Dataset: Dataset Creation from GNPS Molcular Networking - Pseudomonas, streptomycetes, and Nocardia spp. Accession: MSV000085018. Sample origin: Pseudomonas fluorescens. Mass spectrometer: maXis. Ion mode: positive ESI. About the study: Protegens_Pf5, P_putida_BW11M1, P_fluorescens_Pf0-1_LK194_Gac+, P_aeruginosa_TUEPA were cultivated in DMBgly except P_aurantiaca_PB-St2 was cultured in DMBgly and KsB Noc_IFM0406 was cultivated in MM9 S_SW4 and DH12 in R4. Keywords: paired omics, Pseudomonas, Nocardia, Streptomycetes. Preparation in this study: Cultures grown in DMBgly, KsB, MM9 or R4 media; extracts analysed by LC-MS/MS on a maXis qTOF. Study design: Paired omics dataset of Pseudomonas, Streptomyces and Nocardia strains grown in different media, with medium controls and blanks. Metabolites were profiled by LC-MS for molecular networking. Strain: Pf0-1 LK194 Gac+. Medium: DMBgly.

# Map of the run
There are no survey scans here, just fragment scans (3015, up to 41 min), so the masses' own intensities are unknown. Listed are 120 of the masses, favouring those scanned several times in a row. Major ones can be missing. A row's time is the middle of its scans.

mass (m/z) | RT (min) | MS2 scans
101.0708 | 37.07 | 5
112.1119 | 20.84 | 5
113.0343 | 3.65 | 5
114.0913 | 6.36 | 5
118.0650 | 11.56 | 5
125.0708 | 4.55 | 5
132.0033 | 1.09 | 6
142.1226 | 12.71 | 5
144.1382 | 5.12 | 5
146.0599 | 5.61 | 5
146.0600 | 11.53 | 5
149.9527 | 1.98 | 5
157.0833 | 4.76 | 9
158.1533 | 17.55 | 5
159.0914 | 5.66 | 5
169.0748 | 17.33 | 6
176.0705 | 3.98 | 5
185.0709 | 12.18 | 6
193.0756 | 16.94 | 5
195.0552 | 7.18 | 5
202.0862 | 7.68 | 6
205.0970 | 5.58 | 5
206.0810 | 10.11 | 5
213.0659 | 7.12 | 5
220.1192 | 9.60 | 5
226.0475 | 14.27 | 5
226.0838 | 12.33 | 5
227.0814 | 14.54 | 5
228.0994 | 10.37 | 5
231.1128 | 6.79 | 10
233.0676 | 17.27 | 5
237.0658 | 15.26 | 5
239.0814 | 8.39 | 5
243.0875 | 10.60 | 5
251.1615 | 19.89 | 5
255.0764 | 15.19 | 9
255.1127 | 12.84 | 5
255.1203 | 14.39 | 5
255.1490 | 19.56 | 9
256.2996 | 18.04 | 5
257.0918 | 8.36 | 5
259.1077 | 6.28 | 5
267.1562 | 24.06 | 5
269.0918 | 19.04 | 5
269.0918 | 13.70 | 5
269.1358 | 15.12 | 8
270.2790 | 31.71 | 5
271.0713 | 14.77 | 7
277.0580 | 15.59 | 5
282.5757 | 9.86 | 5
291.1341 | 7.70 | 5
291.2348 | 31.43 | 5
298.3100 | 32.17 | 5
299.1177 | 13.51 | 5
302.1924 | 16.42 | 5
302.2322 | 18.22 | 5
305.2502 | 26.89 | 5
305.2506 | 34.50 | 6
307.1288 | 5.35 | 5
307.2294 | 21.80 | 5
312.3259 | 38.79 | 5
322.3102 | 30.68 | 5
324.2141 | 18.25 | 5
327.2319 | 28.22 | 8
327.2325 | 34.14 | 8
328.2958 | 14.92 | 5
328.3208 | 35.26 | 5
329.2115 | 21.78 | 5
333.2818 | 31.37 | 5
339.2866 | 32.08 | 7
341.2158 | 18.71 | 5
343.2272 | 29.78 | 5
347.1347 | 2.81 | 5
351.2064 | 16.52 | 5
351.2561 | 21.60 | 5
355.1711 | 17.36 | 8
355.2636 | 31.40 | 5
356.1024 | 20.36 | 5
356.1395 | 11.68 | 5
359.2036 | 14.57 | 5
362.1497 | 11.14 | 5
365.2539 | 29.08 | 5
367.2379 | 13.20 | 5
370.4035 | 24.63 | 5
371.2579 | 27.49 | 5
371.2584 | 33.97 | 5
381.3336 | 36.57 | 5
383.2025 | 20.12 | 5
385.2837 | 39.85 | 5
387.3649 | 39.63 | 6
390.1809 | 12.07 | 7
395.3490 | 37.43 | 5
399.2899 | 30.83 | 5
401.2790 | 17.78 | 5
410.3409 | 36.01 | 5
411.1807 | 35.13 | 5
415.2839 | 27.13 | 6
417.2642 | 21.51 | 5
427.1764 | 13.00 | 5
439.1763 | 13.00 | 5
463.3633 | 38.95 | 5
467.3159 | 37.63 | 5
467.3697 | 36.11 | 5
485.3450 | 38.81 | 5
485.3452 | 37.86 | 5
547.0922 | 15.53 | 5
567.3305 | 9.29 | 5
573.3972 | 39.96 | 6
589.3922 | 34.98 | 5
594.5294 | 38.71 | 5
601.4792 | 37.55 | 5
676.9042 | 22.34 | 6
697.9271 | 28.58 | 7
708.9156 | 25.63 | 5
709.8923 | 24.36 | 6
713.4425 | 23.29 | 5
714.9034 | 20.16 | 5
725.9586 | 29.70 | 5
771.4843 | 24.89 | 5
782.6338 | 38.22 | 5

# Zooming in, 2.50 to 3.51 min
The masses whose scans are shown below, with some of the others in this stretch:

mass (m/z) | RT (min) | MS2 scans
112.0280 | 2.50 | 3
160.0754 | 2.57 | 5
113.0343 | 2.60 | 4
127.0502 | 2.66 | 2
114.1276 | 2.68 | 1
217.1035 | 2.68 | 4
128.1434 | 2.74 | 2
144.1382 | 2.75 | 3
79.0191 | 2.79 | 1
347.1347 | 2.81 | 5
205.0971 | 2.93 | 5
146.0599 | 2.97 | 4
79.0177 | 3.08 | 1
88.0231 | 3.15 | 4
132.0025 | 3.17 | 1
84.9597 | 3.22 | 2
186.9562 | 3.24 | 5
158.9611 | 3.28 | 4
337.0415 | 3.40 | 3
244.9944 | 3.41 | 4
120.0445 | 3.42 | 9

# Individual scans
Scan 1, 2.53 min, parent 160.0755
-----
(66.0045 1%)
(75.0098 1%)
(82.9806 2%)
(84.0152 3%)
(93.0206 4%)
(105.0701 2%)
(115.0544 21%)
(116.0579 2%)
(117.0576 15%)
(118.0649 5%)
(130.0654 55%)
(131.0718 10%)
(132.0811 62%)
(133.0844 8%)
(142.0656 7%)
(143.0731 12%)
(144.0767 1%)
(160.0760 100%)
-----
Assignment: The ion is C10H10NO+. Likely class: Quinolines and derivatives.
Annotated peaks: 160.0760 C10H10NO+ (precursor); 143.0731 C10H9N+•; 142.0656 C10H8N+; 132.0811 C9H10N+; 130.0654 C9H8N+; 118.0649 C8H8N+; 117.0576 C8H7N+•; 115.0544 C9H7+

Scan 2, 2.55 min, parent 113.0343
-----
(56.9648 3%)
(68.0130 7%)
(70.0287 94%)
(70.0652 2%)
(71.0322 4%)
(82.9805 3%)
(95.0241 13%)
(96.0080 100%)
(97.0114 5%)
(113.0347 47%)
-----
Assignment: Ion C4H5N2O2+, likely [M+H]+ of C4H4N2O2; structure open.
Possible structures for C4H4N2O2 [M+H]+ (probability): Uracil, O=c1cc[nH]c(=O)[nH]1 (0.39); none of these (0.61)
Annotated peaks: 113.0347 C4H5N2O2+ (precursor); 96.0080 C4H2NO2+; 95.0241 C4H3N2O+; 70.0287 C3H4NO+; 68.0130 C3H2NO+

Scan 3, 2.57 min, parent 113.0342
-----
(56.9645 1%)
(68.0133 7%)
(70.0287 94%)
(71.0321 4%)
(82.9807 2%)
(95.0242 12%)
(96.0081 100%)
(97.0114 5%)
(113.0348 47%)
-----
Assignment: Ion C4H5N2O2+, likely [M+H]+ of C4H4N2O2; structure open. Likely class: Diazines.
Possible structures for C4H4N2O2 [M+H]+ (probability): Uracil, O=c1cc[nH]c(=O)[nH]1 (0.39); none of these (0.61)
Annotated peaks: 113.0348 C4H5N2O2+ (precursor); 96.0081 C4H2NO2+; 95.0242 C4H3N2O+; 70.0287 C3H4NO+; 68.0133 C3H2NO+

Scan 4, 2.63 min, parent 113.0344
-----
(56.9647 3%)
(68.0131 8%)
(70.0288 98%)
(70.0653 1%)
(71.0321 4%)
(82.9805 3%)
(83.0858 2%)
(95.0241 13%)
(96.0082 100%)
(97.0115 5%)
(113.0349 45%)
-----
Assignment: The ion is C4H5N2O2+. Likely class: Diazines.
Annotated peaks: 113.0349 C4H5N2O2+ (precursor); 96.0082 C4H2NO2+; 95.0241 C4H3N2O+; 70.0288 C3H4NO+; 68.0131 C3H2NO+

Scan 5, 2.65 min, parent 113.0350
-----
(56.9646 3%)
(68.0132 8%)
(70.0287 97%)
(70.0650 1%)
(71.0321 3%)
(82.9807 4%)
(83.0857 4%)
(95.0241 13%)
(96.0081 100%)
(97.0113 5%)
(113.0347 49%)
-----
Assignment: Ion C4H5N2O2+, likely [M+H]+ of C4H4N2O2; structure open.
Possible structures for C4H4N2O2 [M+H]+ (probability): Uracil, O=c1cc[nH]c(=O)[nH]1 (0.39); none of these (0.61)
Annotated peaks: 113.0347 C4H5N2O2+ (precursor); 96.0081 C4H2NO2+; 95.0241 C4H3N2O+; 70.0287 C3H4NO+; 68.0132 C3H2NO+

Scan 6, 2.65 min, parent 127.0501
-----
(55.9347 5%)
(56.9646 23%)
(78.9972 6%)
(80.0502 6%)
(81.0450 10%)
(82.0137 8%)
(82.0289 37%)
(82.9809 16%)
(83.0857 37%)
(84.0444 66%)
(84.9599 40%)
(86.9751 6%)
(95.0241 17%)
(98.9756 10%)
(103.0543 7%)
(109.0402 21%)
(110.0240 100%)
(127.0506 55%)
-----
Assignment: Ion C5H7N2O2+, likely [M+H]+ of C5H6N2O2; structure open. A better scan would help confirm this.
Possible structures for C5H6N2O2 [M+H]+ (probability): Thymine, Cc1cnc(O)nc1O (0.43); 6-methyl-1H-pyrimidine-2,4-dione, Cc1cc(=O)[nH]c(=O)[nH]1 (0.04); none of these (0.53)
Annotated peaks: 127.0506 C5H7N2O2+ (precursor); 110.0240 C5H4NO2+; 109.0402 C5H5N2O+; 95.0241 C4H3N2O+; 84.0444 C4H6NO+; 82.0289 C4H4NO+; 81.0450 C4H5N2+

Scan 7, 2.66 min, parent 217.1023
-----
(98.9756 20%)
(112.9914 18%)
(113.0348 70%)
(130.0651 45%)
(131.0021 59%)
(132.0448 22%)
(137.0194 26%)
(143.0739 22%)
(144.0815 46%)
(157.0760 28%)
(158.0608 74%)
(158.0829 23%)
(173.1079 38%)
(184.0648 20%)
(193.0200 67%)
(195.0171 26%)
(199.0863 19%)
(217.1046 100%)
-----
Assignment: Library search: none. No confident formula. Fragments with one fitting formula: 113.0348 C4H5N2O2+.

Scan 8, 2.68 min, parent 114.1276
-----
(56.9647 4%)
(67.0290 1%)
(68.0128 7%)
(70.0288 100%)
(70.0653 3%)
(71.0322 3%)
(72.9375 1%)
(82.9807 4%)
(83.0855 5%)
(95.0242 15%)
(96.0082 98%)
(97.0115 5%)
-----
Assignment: The ion is C7H16N+. Some main peaks are unassigned, so the spectrum may be mixed.

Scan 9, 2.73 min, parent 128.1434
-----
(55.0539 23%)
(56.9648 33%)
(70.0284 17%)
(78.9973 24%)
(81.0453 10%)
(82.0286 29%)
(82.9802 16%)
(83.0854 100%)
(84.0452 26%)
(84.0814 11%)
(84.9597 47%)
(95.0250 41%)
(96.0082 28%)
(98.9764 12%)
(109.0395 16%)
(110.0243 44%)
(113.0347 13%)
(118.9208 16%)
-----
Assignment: Ion C8H18N+, likely [M+H]+ of C8H17N; structure open. Some main peaks are unassigned, so the spectrum may be mixed.

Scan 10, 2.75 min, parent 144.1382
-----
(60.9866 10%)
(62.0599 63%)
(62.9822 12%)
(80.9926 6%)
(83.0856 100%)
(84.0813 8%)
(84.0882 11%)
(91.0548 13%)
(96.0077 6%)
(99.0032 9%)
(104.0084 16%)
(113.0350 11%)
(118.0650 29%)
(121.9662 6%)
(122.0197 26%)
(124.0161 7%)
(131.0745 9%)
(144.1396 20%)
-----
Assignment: Ion C8H18NO+, likely [M+H]+ of C8H17NO; structure open.
Possible structures for C8H17NO [M+H]+ (probability): 2-(cyclohexylamino)ethanol, OCCNC1CCCCC1 (0.13); none of these (0.87)
Annotated peaks: 144.1396 C8H18NO+ (precursor); 84.0813 C5H10N+; 83.0856 C6H11+; 62.0599 C2H8NO+

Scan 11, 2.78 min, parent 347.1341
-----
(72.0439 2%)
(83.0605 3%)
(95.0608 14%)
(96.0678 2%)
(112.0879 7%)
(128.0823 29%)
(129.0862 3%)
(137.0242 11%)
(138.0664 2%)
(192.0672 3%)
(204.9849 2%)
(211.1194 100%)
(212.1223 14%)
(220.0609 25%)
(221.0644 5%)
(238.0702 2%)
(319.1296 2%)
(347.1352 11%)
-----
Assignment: Ion C16H19N4O5+, likely [M+H]+ of C16H18N4O5; structure open. Likely class: Carboxylic acids and derivatives.
Annotated peaks: 347.1352 C16H19N4O5+ (precursor); 220.0609 C11H10NO4+; 211.1194 C9H15N4O2+; 137.0242 C7H5O3+; 128.0823 C5H10N3O+; 112.0879 C5H10N3+; 95.0608 C5H7N2+

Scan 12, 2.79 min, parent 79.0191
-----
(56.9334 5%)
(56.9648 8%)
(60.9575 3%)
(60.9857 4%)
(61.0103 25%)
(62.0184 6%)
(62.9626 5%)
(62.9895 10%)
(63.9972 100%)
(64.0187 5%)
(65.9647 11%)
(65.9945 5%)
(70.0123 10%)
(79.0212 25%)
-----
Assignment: Ion C2H7OS+, likely [M+H]+ of C2H6OS; structure open.
Possible structures for C2H6OS [M+H]+ (probability): Dimethyl sulfoxide, C[S+](C)[O-] (0.12); 2-Mercaptoethanol, OCCS (0.06); none of these (0.82)
Annotated peaks: 79.0212 C2H7OS+ (precursor); 62.9895 CH3OS+; 61.0103 C2H5S+

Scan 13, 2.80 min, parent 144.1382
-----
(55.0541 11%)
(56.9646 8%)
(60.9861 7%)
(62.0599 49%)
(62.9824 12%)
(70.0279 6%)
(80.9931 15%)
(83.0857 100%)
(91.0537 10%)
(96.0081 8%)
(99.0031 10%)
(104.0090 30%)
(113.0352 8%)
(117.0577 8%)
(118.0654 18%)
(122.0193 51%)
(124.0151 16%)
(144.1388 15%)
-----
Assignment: Ion C8H18NO+, likely [M+H]+ of C8H17NO; structure open.
Possible structures for C8H17NO [M+H]+ (probability): 2-(cyclohexylamino)ethanol, OCCNC1CCCCC1 (0.13); none of these (0.87)
Annotated peaks: 144.1388 C8H18NO+ (precursor); 83.0857 C6H11+; 62.0599 C2H8NO+; 55.0541 C4H7+

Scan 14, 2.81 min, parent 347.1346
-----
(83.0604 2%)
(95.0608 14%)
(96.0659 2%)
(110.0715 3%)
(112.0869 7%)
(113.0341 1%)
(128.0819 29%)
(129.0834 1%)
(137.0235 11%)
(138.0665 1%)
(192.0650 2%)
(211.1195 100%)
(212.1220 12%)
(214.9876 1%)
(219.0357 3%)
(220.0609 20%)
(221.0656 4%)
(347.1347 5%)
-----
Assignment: Ion C16H19N4O5+, likely [M+H]+ of C16H18N4O5; structure open. Likely class: Carboxylic acids and derivatives.
Annotated peaks: 347.1347 C16H19N4O5+ (precursor); 220.0609 C11H10NO4+; 211.1195 C9H15N4O2+; 137.0235 C7H5O3+; 128.0819 C5H10N3O+; 112.0869 C5H10N3+; 95.0608 C5H7N2+

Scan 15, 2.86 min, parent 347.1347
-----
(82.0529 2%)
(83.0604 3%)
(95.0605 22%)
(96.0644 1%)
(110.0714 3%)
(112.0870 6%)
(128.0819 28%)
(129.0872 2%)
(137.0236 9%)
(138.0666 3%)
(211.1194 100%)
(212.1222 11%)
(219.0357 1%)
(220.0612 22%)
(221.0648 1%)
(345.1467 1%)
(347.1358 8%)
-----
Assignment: Ion C16H19N4O5+, likely [M+H]+ of C16H18N4O5; structure open. Likely class: Carboxylic acids and derivatives.
Annotated peaks: 347.1358 C16H19N4O5+ (precursor); 220.0612 C11H10NO4+; 211.1194 C9H15N4O2+; 137.0236 C7H5O3+; 128.0819 C5H10N3O+; 112.0870 C5H10N3+; 95.0605 C5H7N2+

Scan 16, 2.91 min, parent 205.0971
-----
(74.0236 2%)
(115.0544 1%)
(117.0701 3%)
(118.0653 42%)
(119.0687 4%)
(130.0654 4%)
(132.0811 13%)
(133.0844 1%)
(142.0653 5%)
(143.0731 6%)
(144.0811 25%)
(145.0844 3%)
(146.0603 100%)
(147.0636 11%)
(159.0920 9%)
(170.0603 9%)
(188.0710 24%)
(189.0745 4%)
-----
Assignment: Level 2: Tryptophan | C11H12N2O2 | [M+H]+ | c1(CC(N)C(=O)O)c[nH]c2ccccc12.
Annotated peaks: 188.0710 C11H10NO2+; 170.0603 C11H8NO+; 159.0920 C10H11N2+ tryptophan immonium; 146.0603 C9H8NO+; 144.0811 C10H10N+; 142.0653 C10H8N+; 132.0811 C9H10N+ (*Cc1c[nH]c2ccccc12); 130.0654 C9H8N+ indolylmethyl (quinolinium); 118.0653 C8H8N+ (*c1c[nH]c2ccccc12); 117.0701 C9H9+; 115.0544 C9H7+; 74.0236 C2H4NO2+

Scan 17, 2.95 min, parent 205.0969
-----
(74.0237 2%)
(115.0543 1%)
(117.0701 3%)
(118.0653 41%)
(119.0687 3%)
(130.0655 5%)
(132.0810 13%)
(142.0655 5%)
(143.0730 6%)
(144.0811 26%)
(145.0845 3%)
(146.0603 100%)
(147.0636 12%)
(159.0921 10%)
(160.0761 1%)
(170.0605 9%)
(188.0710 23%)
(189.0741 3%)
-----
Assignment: [M+H]+, C11H12N2O2, NC(Cc1c[nH]c2ccccc12)C(=O)O, Tryptophan [level 2]. Class: Organoheterocyclic compounds / Indoles and derivatives.
Annotated peaks: 188.0710 C11H10NO2+; 170.0605 C11H8NO+; 160.0761 C10H10NO+; 159.0921 C10H11N2+ tryptophan immonium; 146.0603 C9H8NO+; 144.0811 C10H10N+; 142.0655 C10H8N+; 132.0810 C9H10N+ (*Cc1c[nH]c2ccccc12); 130.0655 C9H8N+ indolylmethyl (quinolinium); 118.0653 C8H8N+ (*c1c[nH]c2ccccc12); 117.0701 C9H9+; 115.0543 C9H7+; 74.0237 C2H4NO2+

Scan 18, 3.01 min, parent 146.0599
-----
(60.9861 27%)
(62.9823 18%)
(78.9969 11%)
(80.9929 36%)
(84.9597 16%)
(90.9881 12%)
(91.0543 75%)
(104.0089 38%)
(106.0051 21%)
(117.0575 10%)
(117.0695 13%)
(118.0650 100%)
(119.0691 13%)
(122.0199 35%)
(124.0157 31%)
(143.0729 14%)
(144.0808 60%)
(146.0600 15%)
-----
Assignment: The ion is C9H8NO+. Possibly formed in the source. Some main peaks are unassigned, so the spectrum may be mixed.

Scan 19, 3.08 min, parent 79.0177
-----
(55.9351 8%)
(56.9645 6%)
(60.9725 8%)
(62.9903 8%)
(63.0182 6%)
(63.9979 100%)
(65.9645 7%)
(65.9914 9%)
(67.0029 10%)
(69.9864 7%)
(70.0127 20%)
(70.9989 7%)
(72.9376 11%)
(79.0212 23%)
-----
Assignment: Tentative composition C5H3O+. Another ion of the same compound would help confirm this. Some main peaks are unassigned, so the spectrum may be mixed.

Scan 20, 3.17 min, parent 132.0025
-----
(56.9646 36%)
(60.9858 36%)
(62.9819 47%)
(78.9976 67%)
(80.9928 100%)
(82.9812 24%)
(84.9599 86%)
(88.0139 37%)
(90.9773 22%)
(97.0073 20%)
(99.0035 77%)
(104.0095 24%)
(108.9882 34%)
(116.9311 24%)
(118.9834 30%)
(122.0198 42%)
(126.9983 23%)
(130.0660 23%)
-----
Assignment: Reads as metal adduct ion.

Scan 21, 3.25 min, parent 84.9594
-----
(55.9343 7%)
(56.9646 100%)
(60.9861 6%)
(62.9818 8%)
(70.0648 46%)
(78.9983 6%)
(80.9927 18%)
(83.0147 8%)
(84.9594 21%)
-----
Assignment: Reads as inorganic or metal-containing ion. A better scan would help confirm this.

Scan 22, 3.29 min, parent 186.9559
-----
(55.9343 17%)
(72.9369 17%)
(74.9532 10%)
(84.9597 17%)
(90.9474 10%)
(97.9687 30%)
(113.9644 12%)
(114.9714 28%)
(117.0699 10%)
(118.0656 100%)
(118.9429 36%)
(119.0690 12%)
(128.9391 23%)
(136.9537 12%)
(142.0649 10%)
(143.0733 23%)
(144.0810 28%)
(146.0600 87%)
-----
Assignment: Reads as inorganic or metal-containing ion. A better scan would help confirm this.

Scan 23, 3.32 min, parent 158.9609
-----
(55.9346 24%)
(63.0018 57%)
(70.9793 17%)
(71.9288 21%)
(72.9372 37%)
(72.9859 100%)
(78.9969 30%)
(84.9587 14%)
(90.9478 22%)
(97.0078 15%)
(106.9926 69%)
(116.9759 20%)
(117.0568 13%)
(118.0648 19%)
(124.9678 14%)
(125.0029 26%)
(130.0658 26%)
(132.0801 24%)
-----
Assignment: Reads as inorganic or metal-containing ion.

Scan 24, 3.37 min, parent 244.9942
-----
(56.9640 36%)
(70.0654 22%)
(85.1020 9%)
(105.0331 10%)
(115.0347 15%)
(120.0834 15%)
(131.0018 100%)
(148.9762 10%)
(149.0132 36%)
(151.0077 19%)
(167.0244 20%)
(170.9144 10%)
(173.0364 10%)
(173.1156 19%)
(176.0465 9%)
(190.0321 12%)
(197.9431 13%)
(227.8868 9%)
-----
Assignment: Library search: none. No confident formula.

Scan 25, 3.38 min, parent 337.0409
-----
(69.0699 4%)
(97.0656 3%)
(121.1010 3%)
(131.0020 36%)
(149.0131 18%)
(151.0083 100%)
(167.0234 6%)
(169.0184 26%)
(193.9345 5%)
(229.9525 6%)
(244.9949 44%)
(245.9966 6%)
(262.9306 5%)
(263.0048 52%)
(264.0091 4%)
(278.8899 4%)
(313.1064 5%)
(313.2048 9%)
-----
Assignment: Reads as metal adduct ion.

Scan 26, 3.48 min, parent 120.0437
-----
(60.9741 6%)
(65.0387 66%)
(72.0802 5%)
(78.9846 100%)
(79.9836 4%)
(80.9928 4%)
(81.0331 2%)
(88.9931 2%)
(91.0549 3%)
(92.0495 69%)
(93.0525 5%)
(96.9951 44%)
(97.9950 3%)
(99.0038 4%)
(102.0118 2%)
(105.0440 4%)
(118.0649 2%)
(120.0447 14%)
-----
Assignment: The ion is C7H6NO+.

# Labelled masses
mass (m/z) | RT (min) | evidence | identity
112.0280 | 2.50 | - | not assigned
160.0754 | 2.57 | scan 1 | C10H10NO+
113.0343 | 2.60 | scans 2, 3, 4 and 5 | probably C4H4N2O2 [M+H]+
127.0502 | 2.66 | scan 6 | probably C5H6N2O2 [M+H]+
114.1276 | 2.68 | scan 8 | probably C7H16N+ (the spectrum may be mixed)
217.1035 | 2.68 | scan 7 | not assigned
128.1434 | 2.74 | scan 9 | probably C8H17N [M+H]+ (the spectrum may be mixed)
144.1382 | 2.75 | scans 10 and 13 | probably C8H17NO [M+H]+
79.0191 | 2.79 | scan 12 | probably C2H6OS [M+H]+
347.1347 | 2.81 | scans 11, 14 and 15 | probably C16H18N4O5 [M+H]+
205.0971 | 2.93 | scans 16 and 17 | putatively Tryptophan, C11H12N2O2 [M+H]+
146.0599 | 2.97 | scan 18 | probably C9H8NO+ (the spectrum may be mixed)
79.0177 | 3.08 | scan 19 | tentatively C5H3O+ (the spectrum may be mixed)
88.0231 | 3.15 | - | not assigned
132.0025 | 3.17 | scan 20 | probably a metal adduct ion
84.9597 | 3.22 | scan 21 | probably an inorganic or metal-containing ion
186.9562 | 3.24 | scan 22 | probably an inorganic or metal-containing ion
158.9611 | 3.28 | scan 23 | probably an inorganic or metal-containing ion
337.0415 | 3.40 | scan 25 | probably a metal adduct ion
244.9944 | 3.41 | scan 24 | not assigned
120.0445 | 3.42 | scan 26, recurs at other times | probably C7H6NO+ (perhaps background, or a peak's tail)